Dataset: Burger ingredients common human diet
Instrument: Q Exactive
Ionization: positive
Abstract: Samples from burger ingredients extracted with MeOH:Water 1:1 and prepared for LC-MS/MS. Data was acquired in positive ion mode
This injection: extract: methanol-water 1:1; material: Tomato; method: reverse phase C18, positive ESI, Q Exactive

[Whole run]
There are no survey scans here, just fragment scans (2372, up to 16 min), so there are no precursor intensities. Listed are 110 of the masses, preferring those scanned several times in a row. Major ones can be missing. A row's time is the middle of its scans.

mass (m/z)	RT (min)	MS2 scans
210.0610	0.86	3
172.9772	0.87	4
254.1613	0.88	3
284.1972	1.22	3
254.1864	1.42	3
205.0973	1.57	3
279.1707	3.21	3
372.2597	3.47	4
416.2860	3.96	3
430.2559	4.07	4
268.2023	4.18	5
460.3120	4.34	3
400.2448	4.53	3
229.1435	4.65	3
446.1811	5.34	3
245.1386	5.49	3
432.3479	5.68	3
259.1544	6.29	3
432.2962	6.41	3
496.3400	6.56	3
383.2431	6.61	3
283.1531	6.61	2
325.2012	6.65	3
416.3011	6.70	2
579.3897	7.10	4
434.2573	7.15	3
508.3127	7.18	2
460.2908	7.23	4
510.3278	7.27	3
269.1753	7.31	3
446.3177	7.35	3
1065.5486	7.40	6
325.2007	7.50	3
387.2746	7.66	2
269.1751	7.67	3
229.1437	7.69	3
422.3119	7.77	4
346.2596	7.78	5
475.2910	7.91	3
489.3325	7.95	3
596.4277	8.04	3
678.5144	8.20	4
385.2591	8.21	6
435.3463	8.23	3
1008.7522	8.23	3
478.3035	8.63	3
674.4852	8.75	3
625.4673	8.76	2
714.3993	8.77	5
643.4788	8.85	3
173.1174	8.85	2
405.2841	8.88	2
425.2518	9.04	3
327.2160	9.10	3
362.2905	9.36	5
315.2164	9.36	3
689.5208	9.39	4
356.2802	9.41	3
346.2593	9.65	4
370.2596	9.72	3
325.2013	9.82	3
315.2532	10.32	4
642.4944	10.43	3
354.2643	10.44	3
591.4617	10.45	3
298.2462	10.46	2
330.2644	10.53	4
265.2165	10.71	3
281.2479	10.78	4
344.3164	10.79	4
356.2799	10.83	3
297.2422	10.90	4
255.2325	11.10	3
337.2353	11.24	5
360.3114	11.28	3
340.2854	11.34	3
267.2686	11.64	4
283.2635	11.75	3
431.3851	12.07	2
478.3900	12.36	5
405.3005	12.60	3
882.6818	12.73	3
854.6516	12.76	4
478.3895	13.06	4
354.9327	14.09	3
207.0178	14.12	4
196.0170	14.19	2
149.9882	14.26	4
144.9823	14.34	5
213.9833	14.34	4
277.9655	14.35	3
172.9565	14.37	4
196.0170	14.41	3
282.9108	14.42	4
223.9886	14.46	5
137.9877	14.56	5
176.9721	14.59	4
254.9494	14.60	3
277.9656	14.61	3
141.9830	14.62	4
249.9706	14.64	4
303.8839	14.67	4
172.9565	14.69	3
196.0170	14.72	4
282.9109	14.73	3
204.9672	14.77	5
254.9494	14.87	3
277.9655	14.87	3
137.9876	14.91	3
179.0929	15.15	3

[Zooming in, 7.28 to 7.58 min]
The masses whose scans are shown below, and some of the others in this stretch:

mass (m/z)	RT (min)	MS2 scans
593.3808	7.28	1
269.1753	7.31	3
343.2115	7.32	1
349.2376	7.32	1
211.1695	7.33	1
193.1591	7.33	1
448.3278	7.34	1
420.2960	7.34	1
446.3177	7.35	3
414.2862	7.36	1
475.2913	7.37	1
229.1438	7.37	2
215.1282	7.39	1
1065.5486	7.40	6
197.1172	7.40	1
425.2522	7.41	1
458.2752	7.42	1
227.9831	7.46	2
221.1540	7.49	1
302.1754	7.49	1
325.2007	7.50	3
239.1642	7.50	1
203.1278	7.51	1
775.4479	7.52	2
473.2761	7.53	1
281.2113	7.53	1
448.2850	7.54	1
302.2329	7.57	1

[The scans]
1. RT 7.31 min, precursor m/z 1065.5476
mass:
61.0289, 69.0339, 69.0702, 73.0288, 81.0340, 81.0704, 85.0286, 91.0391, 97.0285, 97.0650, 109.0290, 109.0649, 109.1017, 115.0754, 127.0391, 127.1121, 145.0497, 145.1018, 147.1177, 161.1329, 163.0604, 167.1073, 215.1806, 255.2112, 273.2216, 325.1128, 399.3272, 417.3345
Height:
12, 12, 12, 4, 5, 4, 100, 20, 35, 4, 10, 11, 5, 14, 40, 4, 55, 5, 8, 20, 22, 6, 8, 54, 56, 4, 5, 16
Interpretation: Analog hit: Shatavarin I | CC(CCC1(O)OC2CC3C4CCC5CC(OC6OC(CO)C(OC7OC(C)C(O)C(O)C7O)C(O)C6OC6OC(CO)C(O)C(O)C6O)CCC5(C)C4CCC3(C)C2C1C)COC1OC(CO)C(O)C(O)C1O | [M+H]+ | delta -2.0157 | -H2. 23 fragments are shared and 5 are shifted. Ion C51H85O23+, neutral C51H84O23. Treat the relationship as a lead only.
Peak assignments:
73.0288 C3H5O2+
81.0340 C5H5O+
81.0704 C6H9+
85.0286 C4H5O2+
91.0391 C3H7O3+
97.0285 C5H5O2+
97.0650 C6H9O+
109.0290 C6H5O2+
109.0649 C7H9O+
109.1017 C8H13+
115.0754 C6H11O2+
127.0391 C6H7O3+
145.0497 C6H9O4+
145.1018 C11H13+
147.1177 C11H15+
161.1329 C12H17+
163.0604 C6H11O5+
167.1073 C10H15O2+
255.2112 C19H27+
273.2216 C19H29O+
399.3272 C27H43O2+

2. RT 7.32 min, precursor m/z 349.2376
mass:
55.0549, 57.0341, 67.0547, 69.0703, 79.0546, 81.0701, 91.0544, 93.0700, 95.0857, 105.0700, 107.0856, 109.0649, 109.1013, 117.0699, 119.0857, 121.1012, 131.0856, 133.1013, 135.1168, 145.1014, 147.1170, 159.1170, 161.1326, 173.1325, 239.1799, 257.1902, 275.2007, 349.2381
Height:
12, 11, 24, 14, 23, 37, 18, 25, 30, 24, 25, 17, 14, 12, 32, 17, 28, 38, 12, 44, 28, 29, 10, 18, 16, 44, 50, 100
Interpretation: Composition C21H33O4+; not identified further. Confidence 1.00.
Peak assignments:
55.0549 C4H7+
57.0341 C3H5O+
67.0547 C5H7+
69.0703 C5H9+
79.0546 C6H7+
81.0701 C6H9+
91.0544 C7H7+
93.0700 C7H9+
95.0857 C7H11+
105.0700 C8H9+
107.0856 C8H11+
109.0649 C7H9O+
109.1013 C8H13+
117.0699 C9H9+
119.0857 C9H11+
131.0856 C10H11+
133.1013 C10H13+
135.1168 C10H15+
145.1014 C11H13+
147.1170 C11H15+
159.1170 C12H15+
161.1326 C12H17+
173.1325 C13H17+
239.1799 C18H23+
257.1902 C18H25O+
275.2007 C18H27O2+
349.2381 precursor

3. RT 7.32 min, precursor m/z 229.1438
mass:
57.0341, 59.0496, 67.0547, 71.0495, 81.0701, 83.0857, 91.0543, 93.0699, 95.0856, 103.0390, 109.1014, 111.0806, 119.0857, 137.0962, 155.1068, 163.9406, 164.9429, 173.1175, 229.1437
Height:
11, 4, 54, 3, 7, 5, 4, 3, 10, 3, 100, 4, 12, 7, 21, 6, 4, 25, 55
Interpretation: Composition C12H21O4+; not identified further. Confidence 1.00.
Peak assignments:
57.0341 C3H5O+
67.0547 C5H7+
81.0701 C6H9+
83.0857 C6H11+
91.0543 C7H7+
95.0856 C7H11+
109.1014 C8H13+
119.0857 C9H11+
137.0962 C9H13O+
155.1068 C9H15O2+
173.1175 C9H17O3+
229.1437 precursor

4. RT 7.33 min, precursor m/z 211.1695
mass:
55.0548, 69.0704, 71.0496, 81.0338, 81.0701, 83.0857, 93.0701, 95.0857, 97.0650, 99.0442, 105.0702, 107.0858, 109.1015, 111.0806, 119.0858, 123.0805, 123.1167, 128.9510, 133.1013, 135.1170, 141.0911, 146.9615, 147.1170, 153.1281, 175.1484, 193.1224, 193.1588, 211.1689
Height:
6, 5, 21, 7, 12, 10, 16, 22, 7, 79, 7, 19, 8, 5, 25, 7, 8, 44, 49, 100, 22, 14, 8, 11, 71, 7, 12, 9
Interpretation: Ion C13H23O2+, likely [M+H]+ of C13H22O2; structure open. Confidence 0.95.
Peak assignments:
55.0548 C4H7+
69.0704 C5H9+
71.0496 C4H7O+
81.0338 C5H5O+
81.0701 C6H9+
83.0857 C6H11+
93.0701 C7H9+
95.0857 C7H11+
97.0650 C6H9O+
99.0442 C5H7O2+
105.0702 C8H9+
107.0858 C8H11+
109.1015 C8H13+
111.0806 C7H11O+
123.0805 C8H11O+
123.1167 C9H15+
133.1013 C10H13+
135.1170 C10H15+
141.0911 C8H13O2+
147.1170 C11H15+
153.1281 C10H17O+
175.1484 C13H19+
193.1588 C13H21O+
211.1689 precursor

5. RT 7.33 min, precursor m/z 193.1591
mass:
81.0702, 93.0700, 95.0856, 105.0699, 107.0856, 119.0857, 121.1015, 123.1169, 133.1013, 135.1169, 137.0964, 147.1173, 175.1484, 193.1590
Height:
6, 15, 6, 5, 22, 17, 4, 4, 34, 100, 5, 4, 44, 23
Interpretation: Comes out with scan 4, and together they fit one molecule, C13H22O2, as [M+H]+ there and [M+H-H2O]+ here. So this ion is probably C13H21O+.
Peak assignments:
81.0702 C6H9+
93.0700 C7H9+
95.0856 C7H11+
105.0699 C8H9+
107.0856 C8H11+
119.0857 C9H11+
123.1169 C9H15+
133.1013 C10H13+
135.1169 C10H15+
137.0964 C9H13O+
147.1173 C11H15+
175.1484 C13H19+
193.1590 precursor
Structure candidates for C13H20O [M+H]+, most likely first:
Ionone, CC(=O)C=CC1C(C)=CCCC1(C)C (10%)
1-(3-methyl-6-prop-1-en-2-ylcyclohex-2-en-1-yl)propan-2-one, C=C(C)C1CCC(C)=CC1CC(C)=O (5%)
pseudoionone, CC(=O)C=CC=C(C)CCC=C(C)C (4%)
other (81%)

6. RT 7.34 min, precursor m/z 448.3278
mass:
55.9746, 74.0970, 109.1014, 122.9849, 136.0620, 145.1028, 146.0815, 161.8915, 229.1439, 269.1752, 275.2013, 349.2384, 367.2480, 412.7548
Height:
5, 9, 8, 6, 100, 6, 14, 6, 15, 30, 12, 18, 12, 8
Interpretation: Low-mass fragments fit 146.0815 C6H12NO3+, 136.0620 C5H6N5+, 109.1014 C8H13+, 74.0970 C4H12N+. Commonly read as 136.0620 (protonated adenine), though other structures fit. No formula scored well. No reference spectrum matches.

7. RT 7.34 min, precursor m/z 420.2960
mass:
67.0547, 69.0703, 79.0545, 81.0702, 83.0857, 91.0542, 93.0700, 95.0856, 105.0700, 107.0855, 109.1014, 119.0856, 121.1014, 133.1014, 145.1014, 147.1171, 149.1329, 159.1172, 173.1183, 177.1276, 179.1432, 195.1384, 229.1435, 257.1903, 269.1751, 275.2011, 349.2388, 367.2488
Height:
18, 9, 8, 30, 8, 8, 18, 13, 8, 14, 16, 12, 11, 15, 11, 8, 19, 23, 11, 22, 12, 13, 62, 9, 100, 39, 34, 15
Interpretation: Ion C21H42NO7+, likely [M+NH4]+ of C21H38O7; structure open. Confidence 0.81.
Peak assignments:
67.0547 C5H7+
69.0703 C5H9+
79.0545 C6H7+
81.0702 C6H9+
83.0857 C6H11+
91.0542 C7H7+
93.0700 C7H9+
95.0856 C7H11+
105.0700 C8H9+
107.0855 C8H11+
109.1014 C8H13+
119.0856 C9H11+
133.1014 C10H13+
145.1014 C11H13+
147.1171 C11H15+
149.1329 C11H17+
159.1172 C12H15+
173.1183 C9H17O3+
177.1276 C12H17O+
179.1432 C12H19O+
195.1384 C12H19O2+
229.1435 C12H21O4+
257.1903 C18H25O+
275.2011 C18H27O2+
349.2388 C21H33O4+
367.2488 C21H35O5+

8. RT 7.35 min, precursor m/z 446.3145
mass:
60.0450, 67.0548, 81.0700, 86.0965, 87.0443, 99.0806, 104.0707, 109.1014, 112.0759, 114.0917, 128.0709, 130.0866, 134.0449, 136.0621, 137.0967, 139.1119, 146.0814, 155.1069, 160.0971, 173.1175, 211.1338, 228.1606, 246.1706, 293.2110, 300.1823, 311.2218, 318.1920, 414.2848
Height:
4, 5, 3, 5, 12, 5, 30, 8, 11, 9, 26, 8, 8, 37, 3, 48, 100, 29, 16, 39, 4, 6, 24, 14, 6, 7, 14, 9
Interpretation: Low-mass fragments fit 173.1175 C9H17O3+, 160.0971 C7H14NO3+, 155.1069 C9H15O2+, 146.0814 C6H12NO3+, 139.1119 C9H15O+, 136.0621 C5H6N5+, 130.0866 C6H12NO2+, 128.0709 C6H10NO2+, 114.0917 C6H12NO+, 112.0759 C6H10NO+, 109.1014 C8H13+, 104.0707 C4H10NO2+, 87.0443 C4H7O2+, 86.0965 C5H12N+. Commonly read as 136.0621 (protonated adenine), though other structures fit. No formula scored well. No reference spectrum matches.

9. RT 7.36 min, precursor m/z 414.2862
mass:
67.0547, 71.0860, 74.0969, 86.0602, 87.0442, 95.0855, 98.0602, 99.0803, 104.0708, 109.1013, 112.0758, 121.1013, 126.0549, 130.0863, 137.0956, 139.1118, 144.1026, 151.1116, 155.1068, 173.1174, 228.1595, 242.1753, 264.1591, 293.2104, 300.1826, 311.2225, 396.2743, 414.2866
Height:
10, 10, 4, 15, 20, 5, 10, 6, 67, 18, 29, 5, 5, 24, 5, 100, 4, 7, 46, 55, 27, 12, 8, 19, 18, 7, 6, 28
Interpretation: Candidate ion formulas, none certain: C22H40NO6+ 0.84. The first would be C22H39NO6 as [M+H]+. Assuming C22H40NO6+: assigned ions: 396.2743 C22H38NO5+, 311.2225 C18H31O4+, 242.1753 C13H24NO3+, 228.1595 C12H22NO3+, 173.1174 C9H17O3+, 155.1068 C9H15O2+, 151.1116 C10H15O+, 144.1026 C7H14NO2+, 139.1118 C9H15O+, 137.0956 C9H13O+, 130.0863 C6H12NO2+, 126.0549 C6H8NO2+, 112.0758 C6H10NO+, 109.1013 C8H13+, 104.0708 C4H10NO2+, 99.0803 C6H11O+, 98.0602 C5H8NO+, 95.0855 C7H11+, 87.0442 C4H7O2+, 86.0602 C4H8NO+, 74.0969 C4H12N+, 71.0860 C5H11+, 67.0547 C5H7+. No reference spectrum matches.

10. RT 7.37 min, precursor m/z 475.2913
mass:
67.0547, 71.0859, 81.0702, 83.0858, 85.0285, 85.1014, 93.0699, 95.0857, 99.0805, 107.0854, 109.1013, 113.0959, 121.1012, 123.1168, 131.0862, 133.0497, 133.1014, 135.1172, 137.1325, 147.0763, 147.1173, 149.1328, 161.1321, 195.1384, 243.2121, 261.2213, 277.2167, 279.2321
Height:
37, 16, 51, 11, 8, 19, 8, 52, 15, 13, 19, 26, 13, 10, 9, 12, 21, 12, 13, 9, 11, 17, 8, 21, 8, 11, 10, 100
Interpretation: Candidate ion formulas, none certain: C24H43O9+ 0.59. The first would be C24H42O9 as [M+H]+. Assuming C24H43O9+: fragment formulas: 279.2321 C18H31O2+, 277.2167 C18H29O2+, 261.2213 C18H29O+, 243.2121 C18H27+, 195.1384 C12H19O2+, 161.1321 C12H17+, 149.1328 C11H17+, 147.1173 C11H15+, 137.1325 C10H17+, 135.1172 C10H15+, 133.1014 C10H13+, 133.0497 C5H9O4+, 131.0862 C10H11+, 123.1168 C9H15+, 113.0959 C7H13O+, 109.1013 C8H13+, 107.0854 C8H11+, 99.0805 C6H11O+, 95.0857 C7H11+, 93.0699 C7H9+, 85.1014 C6H13+, 85.0285 C4H5O2+, 83.0858 C6H11+, 81.0702 C6H9+, 71.0859 C5H11+, 67.0547 C5H7+. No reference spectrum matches.

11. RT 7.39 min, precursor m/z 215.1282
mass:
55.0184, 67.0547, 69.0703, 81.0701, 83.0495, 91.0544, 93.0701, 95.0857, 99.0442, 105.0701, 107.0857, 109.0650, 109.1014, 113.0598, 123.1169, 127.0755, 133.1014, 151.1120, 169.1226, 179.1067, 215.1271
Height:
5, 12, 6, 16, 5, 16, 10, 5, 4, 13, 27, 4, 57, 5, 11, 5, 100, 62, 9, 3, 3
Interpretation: Ion C11H19O4+, likely [M+H]+ of C11H18O4; structure open. Confidence 0.85.
Peak assignments:
55.0184 C3H3O+
67.0547 C5H7+
69.0703 C5H9+
81.0701 C6H9+
83.0495 C5H7O+
91.0544 C7H7+
93.0701 C7H9+
95.0857 C7H11+
99.0442 C5H7O2+
105.0701 C8H9+
107.0857 C8H11+
109.1014 C8H13+
113.0598 C6H9O2+
123.1169 C9H15+
127.0755 C7H11O2+
133.1014 C10H13+
151.1120 C10H15O+
169.1226 C10H17O2+
215.1271 precursor

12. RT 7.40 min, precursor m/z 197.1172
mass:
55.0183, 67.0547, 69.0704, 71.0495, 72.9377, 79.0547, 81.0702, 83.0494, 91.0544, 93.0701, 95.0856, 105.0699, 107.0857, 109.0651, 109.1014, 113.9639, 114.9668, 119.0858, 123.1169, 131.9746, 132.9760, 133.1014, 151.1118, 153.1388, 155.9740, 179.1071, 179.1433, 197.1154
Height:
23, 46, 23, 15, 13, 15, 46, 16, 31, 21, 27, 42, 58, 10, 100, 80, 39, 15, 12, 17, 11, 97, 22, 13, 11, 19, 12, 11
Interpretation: Elutes with scan 11, and together they fit one molecule, C11H18O4, as [M+H]+ there and [M+H-H2O]+ here. The ion is then C11H17O3+.
Peak assignments:
55.0183 C3H3O+
67.0547 C5H7+
69.0704 C5H9+
71.0495 C4H7O+
79.0547 C6H7+
81.0702 C6H9+
83.0494 C5H7O+
91.0544 C7H7+
93.0701 C7H9+
95.0856 C7H11+
105.0699 C8H9+
107.0857 C8H11+
109.0651 C7H9O+
109.1014 C8H13+
119.0858 C9H11+
123.1169 C9H15+
133.1014 C10H13+
151.1118 C10H15O+
179.1071 C11H15O2+
197.1154 precursor

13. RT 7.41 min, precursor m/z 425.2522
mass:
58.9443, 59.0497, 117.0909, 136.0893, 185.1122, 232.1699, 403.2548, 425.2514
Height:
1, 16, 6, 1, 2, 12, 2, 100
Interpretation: Appears at about the same time as scan 7, and together they fit one molecule, C21H38O7, as [M+NH4]+ there and [M+Na]+ here. The ion is then C21H38NaO7+.
Peak assignments:
59.0497 C3H7O+
117.0909 C6H13O2+
425.2514 precursor

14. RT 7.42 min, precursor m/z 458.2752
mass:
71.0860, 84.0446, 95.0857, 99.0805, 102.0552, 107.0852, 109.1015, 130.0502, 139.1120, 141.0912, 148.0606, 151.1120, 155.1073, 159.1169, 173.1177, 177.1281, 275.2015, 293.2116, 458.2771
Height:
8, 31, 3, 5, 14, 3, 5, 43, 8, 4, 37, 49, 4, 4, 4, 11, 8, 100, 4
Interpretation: Ion C23H40NO8+, likely [M+H]+ of C23H39NO8; structure open. Confidence 0.95. Likely class: Carboxylic acids and derivatives.
Peak assignments:
71.0860 C5H11+
84.0446 C4H6NO+
99.0805 C6H11O+
102.0552 C4H8NO2+
109.1015 C8H13+
130.0502 C5H8NO3+
139.1120 C9H15O+
148.0606 C5H10NO4+
151.1120 C10H15O+
159.1169 C12H15+
173.1177 C9H17O3+
177.1281 C12H17O+
275.2015 C18H27O2+
293.2116 C18H29O3+
458.2771 precursor

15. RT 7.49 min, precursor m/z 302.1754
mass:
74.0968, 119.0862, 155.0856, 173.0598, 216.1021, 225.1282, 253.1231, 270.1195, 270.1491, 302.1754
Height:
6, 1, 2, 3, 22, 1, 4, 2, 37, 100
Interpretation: Tentative: Spirotetramat BYI08330-enol (C18H23NO3, [M+H]+), COC1CCC2(CC1)NC(=O)C(c1cc(C)ccc1C)=C2O, or a close isomer.
Peak assignments:
119.0862 C9H11+
155.0856 C12H11+
173.0598 C11H9O2+
216.1021 C13H14NO2+
225.1282 C16H17O+
253.1231 C17H17O2+
270.1491 C17H20NO2+
302.1754 precursor

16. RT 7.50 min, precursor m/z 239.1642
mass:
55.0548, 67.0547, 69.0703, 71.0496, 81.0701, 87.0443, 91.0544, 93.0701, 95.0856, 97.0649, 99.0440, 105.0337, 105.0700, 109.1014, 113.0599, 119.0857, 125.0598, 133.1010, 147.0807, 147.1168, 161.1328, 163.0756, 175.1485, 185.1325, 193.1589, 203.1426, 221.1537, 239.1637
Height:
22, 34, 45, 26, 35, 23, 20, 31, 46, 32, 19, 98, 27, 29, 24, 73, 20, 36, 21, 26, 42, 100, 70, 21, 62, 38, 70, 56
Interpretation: Ion C14H23O3+, likely [M+H]+ of C14H22O3; structure open. Confidence 0.71.
Peak assignments:
55.0548 C4H7+
67.0547 C5H7+
69.0703 C5H9+
71.0496 C4H7O+
81.0701 C6H9+
87.0443 C4H7O2+
91.0544 C7H7+
93.0701 C7H9+
95.0856 C7H11+
97.0649 C6H9O+
99.0440 C5H7O2+
105.0337 C7H5O+
105.0700 C8H9+
109.1014 C8H13+
113.0599 C6H9O2+
119.0857 C9H11+
125.0598 C7H9O2+
133.1010 C10H13+
147.1168 C11H15+
161.1328 C12H17+
175.1485 C13H19+
185.1325 C14H17+
193.1589 C13H21O+
203.1426 C14H19O+
221.1537 C14H21O2+
239.1637 precursor

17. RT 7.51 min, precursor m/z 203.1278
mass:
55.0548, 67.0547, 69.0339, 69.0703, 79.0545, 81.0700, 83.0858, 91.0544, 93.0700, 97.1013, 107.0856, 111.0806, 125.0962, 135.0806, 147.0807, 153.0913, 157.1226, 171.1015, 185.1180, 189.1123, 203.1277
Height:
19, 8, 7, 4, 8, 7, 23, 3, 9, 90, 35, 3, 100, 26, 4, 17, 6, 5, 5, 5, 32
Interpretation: Tentatively COC(=O)CCCCCCCC(=O)O (C10H18O4, [M+H]+). Confidence 0.66.
Peak assignments:
55.0548 C4H7+
67.0547 C5H7+
69.0339 C4H5O+
69.0703 C5H9+
79.0545 C6H7+
81.0700 C6H9+
83.0858 C6H11+
93.0700 C7H9+
97.1013 C7H13+
107.0856 C8H11+
125.0962 C8H13O+
135.0806 C9H11O+
153.0913 C9H13O2+
157.1226 C9H17O2+
171.1015 C9H15O3+
185.1180 C10H17O3+
189.1123 C9H17O4+
203.1277 precursor
Structure candidates for C10H18O4 [M+H]+, most likely first:
COC(=O)CCCCCCCC(=O)O (66%)
Sebacic acid, O=C(O)CCCCCCCCC(=O)O (9%)
other (25%)

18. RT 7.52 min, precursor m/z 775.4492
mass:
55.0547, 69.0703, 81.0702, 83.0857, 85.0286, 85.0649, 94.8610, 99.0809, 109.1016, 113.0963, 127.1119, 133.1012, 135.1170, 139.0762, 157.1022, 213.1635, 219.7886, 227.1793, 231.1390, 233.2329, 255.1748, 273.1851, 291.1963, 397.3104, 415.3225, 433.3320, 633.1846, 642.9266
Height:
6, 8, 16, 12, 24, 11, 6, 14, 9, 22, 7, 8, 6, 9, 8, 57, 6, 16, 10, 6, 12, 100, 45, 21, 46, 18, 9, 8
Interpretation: Tentative composition C39H67O15+. Confidence 0.88. Likely class: Steroids and steroid derivatives.
Peak assignments:
55.0547 C4H7+
69.0703 C5H9+
81.0702 C6H9+
83.0857 C6H11+
85.0286 C4H5O2+
85.0649 C5H9O+
99.0809 C6H11O+
109.1016 C8H13+
113.0963 C7H13O+
127.1119 C8H15O+
133.1012 C10H13+
135.1170 C10H15+
139.0762 C8H11O2+
157.1022 C12H13+
213.1635 C16H21+
227.1793 C17H23+
231.1390 C15H19O2+
255.1748 C18H23O+
273.1851 C18H25O2+
291.1963 C18H27O3+
397.3104 C27H41O2+
415.3225 C27H43O3+
433.3320 C27H45O4+

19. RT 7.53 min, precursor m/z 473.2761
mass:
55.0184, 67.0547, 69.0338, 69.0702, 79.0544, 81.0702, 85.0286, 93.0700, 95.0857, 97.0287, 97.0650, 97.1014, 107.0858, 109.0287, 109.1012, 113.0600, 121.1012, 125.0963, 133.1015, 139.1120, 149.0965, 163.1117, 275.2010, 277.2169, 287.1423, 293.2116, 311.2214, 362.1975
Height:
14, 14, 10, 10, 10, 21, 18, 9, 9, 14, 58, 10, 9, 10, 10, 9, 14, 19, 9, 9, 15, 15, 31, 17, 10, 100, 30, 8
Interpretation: Composition C24H41O9+; not identified further. Confidence 0.92.
Peak assignments:
55.0184 C3H3O+
67.0547 C5H7+
69.0338 C4H5O+
69.0702 C5H9+
79.0544 C6H7+
81.0702 C6H9+
85.0286 C4H5O2+
93.0700 C7H9+
95.0857 C7H11+
97.0287 C5H5O2+
97.0650 C6H9O+
97.1014 C7H13+
107.0858 C8H11+
109.0287 C6H5O2+
109.1012 C8H13+
113.0600 C6H9O2+
125.0963 C8H13O+
133.1015 C10H13+
139.1120 C9H15O+
149.0965 C10H13O+
163.1117 C11H15O+
275.2010 C18H27O2+
277.2169 C18H29O2+
293.2116 C18H29O3+
311.2214 C18H31O4+

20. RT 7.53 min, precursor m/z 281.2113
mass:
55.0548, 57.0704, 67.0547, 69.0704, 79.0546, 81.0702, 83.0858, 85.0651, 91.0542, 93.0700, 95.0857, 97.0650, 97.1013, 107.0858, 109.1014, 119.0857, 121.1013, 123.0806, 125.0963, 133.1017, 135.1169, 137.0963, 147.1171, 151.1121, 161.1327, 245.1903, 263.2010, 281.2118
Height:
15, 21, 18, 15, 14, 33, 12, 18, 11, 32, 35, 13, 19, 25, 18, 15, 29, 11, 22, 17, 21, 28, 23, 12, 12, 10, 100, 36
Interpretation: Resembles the [M+H-2H2O]+ spectrum of FA 18:2;O3 (m/z 293.2111); the precursor differs by -C. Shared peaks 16, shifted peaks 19. Ion formula C17H29O3+. The scaffold is a hypothesis.
Peak assignments:
55.0548 C4H7+
57.0704 C4H9+
67.0547 C5H7+
69.0704 C5H9+
79.0546 C6H7+
81.0702 C6H9+
83.0858 C6H11+
85.0651 C5H9O+
91.0542 C7H7+
93.0700 C7H9+
95.0857 C7H11+
97.0650 C6H9O+
97.1013 C7H13+
107.0858 C8H11+
109.1014 C8H13+
119.0857 C9H11+
123.0806 C8H11O+
125.0963 C8H13O+
133.1017 C10H13+
135.1169 C10H15+
137.0963 C9H13O+
147.1171 C11H15+
151.1121 C10H15O+
161.1327 C12H17+
245.1903 C17H25O+
263.2010 C17H27O2+
281.2118 precursor

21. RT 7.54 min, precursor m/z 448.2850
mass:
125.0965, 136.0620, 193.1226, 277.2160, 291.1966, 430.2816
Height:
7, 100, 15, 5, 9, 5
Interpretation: Low-mass fragments fit 136.0620 C5H6N5+, 125.0965 C8H13O+. Commonly read as 136.0620 (protonated adenine), though other structures fit. No formula scored well. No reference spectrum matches.

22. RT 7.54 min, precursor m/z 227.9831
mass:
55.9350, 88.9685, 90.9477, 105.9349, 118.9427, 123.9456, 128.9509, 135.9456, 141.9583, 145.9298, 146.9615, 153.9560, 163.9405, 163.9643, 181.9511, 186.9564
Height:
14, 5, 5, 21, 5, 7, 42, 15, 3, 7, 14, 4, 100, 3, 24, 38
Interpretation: Reads as inorganic or metal-containing ion. Confidence 0.80.

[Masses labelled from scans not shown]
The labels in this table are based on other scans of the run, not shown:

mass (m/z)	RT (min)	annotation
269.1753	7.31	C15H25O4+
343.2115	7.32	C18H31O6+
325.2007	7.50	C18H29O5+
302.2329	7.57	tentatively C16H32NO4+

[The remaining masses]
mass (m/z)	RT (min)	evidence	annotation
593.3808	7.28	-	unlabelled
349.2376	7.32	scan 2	C21H33O4+
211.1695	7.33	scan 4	probably C13H22O2 [M+H]+
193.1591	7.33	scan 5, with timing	probably [M+H-H2O]+ of the molecule that gives 211.1695 (C13H22O2)
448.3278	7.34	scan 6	unlabelled
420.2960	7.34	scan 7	probably C21H38O7 [M+NH4]+
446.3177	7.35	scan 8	unlabelled
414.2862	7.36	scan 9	unlabelled
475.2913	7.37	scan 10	unlabelled
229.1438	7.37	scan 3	C12H21O4+
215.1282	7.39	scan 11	probably C11H18O4 [M+H]+
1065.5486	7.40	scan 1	probably C51H84O23 [M+H]+
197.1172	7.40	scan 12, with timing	probably [M+H-H2O]+ of the molecule that gives 215.1282 (C11H18O4)
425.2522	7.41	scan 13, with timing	probably [M+Na]+ of the molecule that gives 420.2960 (C21H38O7)
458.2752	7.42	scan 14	probably C23H39NO8 [M+H]+
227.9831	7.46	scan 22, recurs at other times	probably an inorganic or metal-containing ion (perhaps background, or a peak's tail)
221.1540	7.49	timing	probably [M+H-H2O]+ of the molecule that gives 239.1642 (C14H22O3)
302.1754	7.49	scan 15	tentatively Spirotetramat BYI08330-enol or an isomer, C18H23NO3 [M+H]+
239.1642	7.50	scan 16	probably C14H22O3 [M+H]+
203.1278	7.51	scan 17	tentatively COC(=O)CCCCCCCC(=O)O, C10H18O4 [M+H]+
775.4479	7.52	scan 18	tentatively C39H67O15+
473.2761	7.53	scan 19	C24H41O9+
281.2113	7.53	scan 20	C17H29O3+
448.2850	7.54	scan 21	unlabelled

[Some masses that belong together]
- At 7.33 min, 2 masses probably come from one molecule, C13H22O2: 211.1695 [M+H]+ and 193.1591 [M+H-H2O]+.
- At 7.34 min, 2 masses probably come from one molecule, C21H38O7: 420.2960 [M+NH4]+ and 425.2522 [M+Na]+.
- At 7.39 min, 2 masses probably come from one molecule, C11H18O4: 215.1282 [M+H]+ and 197.1172 [M+H-H2O]+.
- At 7.50 min, 2 masses probably come from one molecule, C14H22O3: 239.1642 [M+H]+ and 221.1540 [M+H-H2O]+.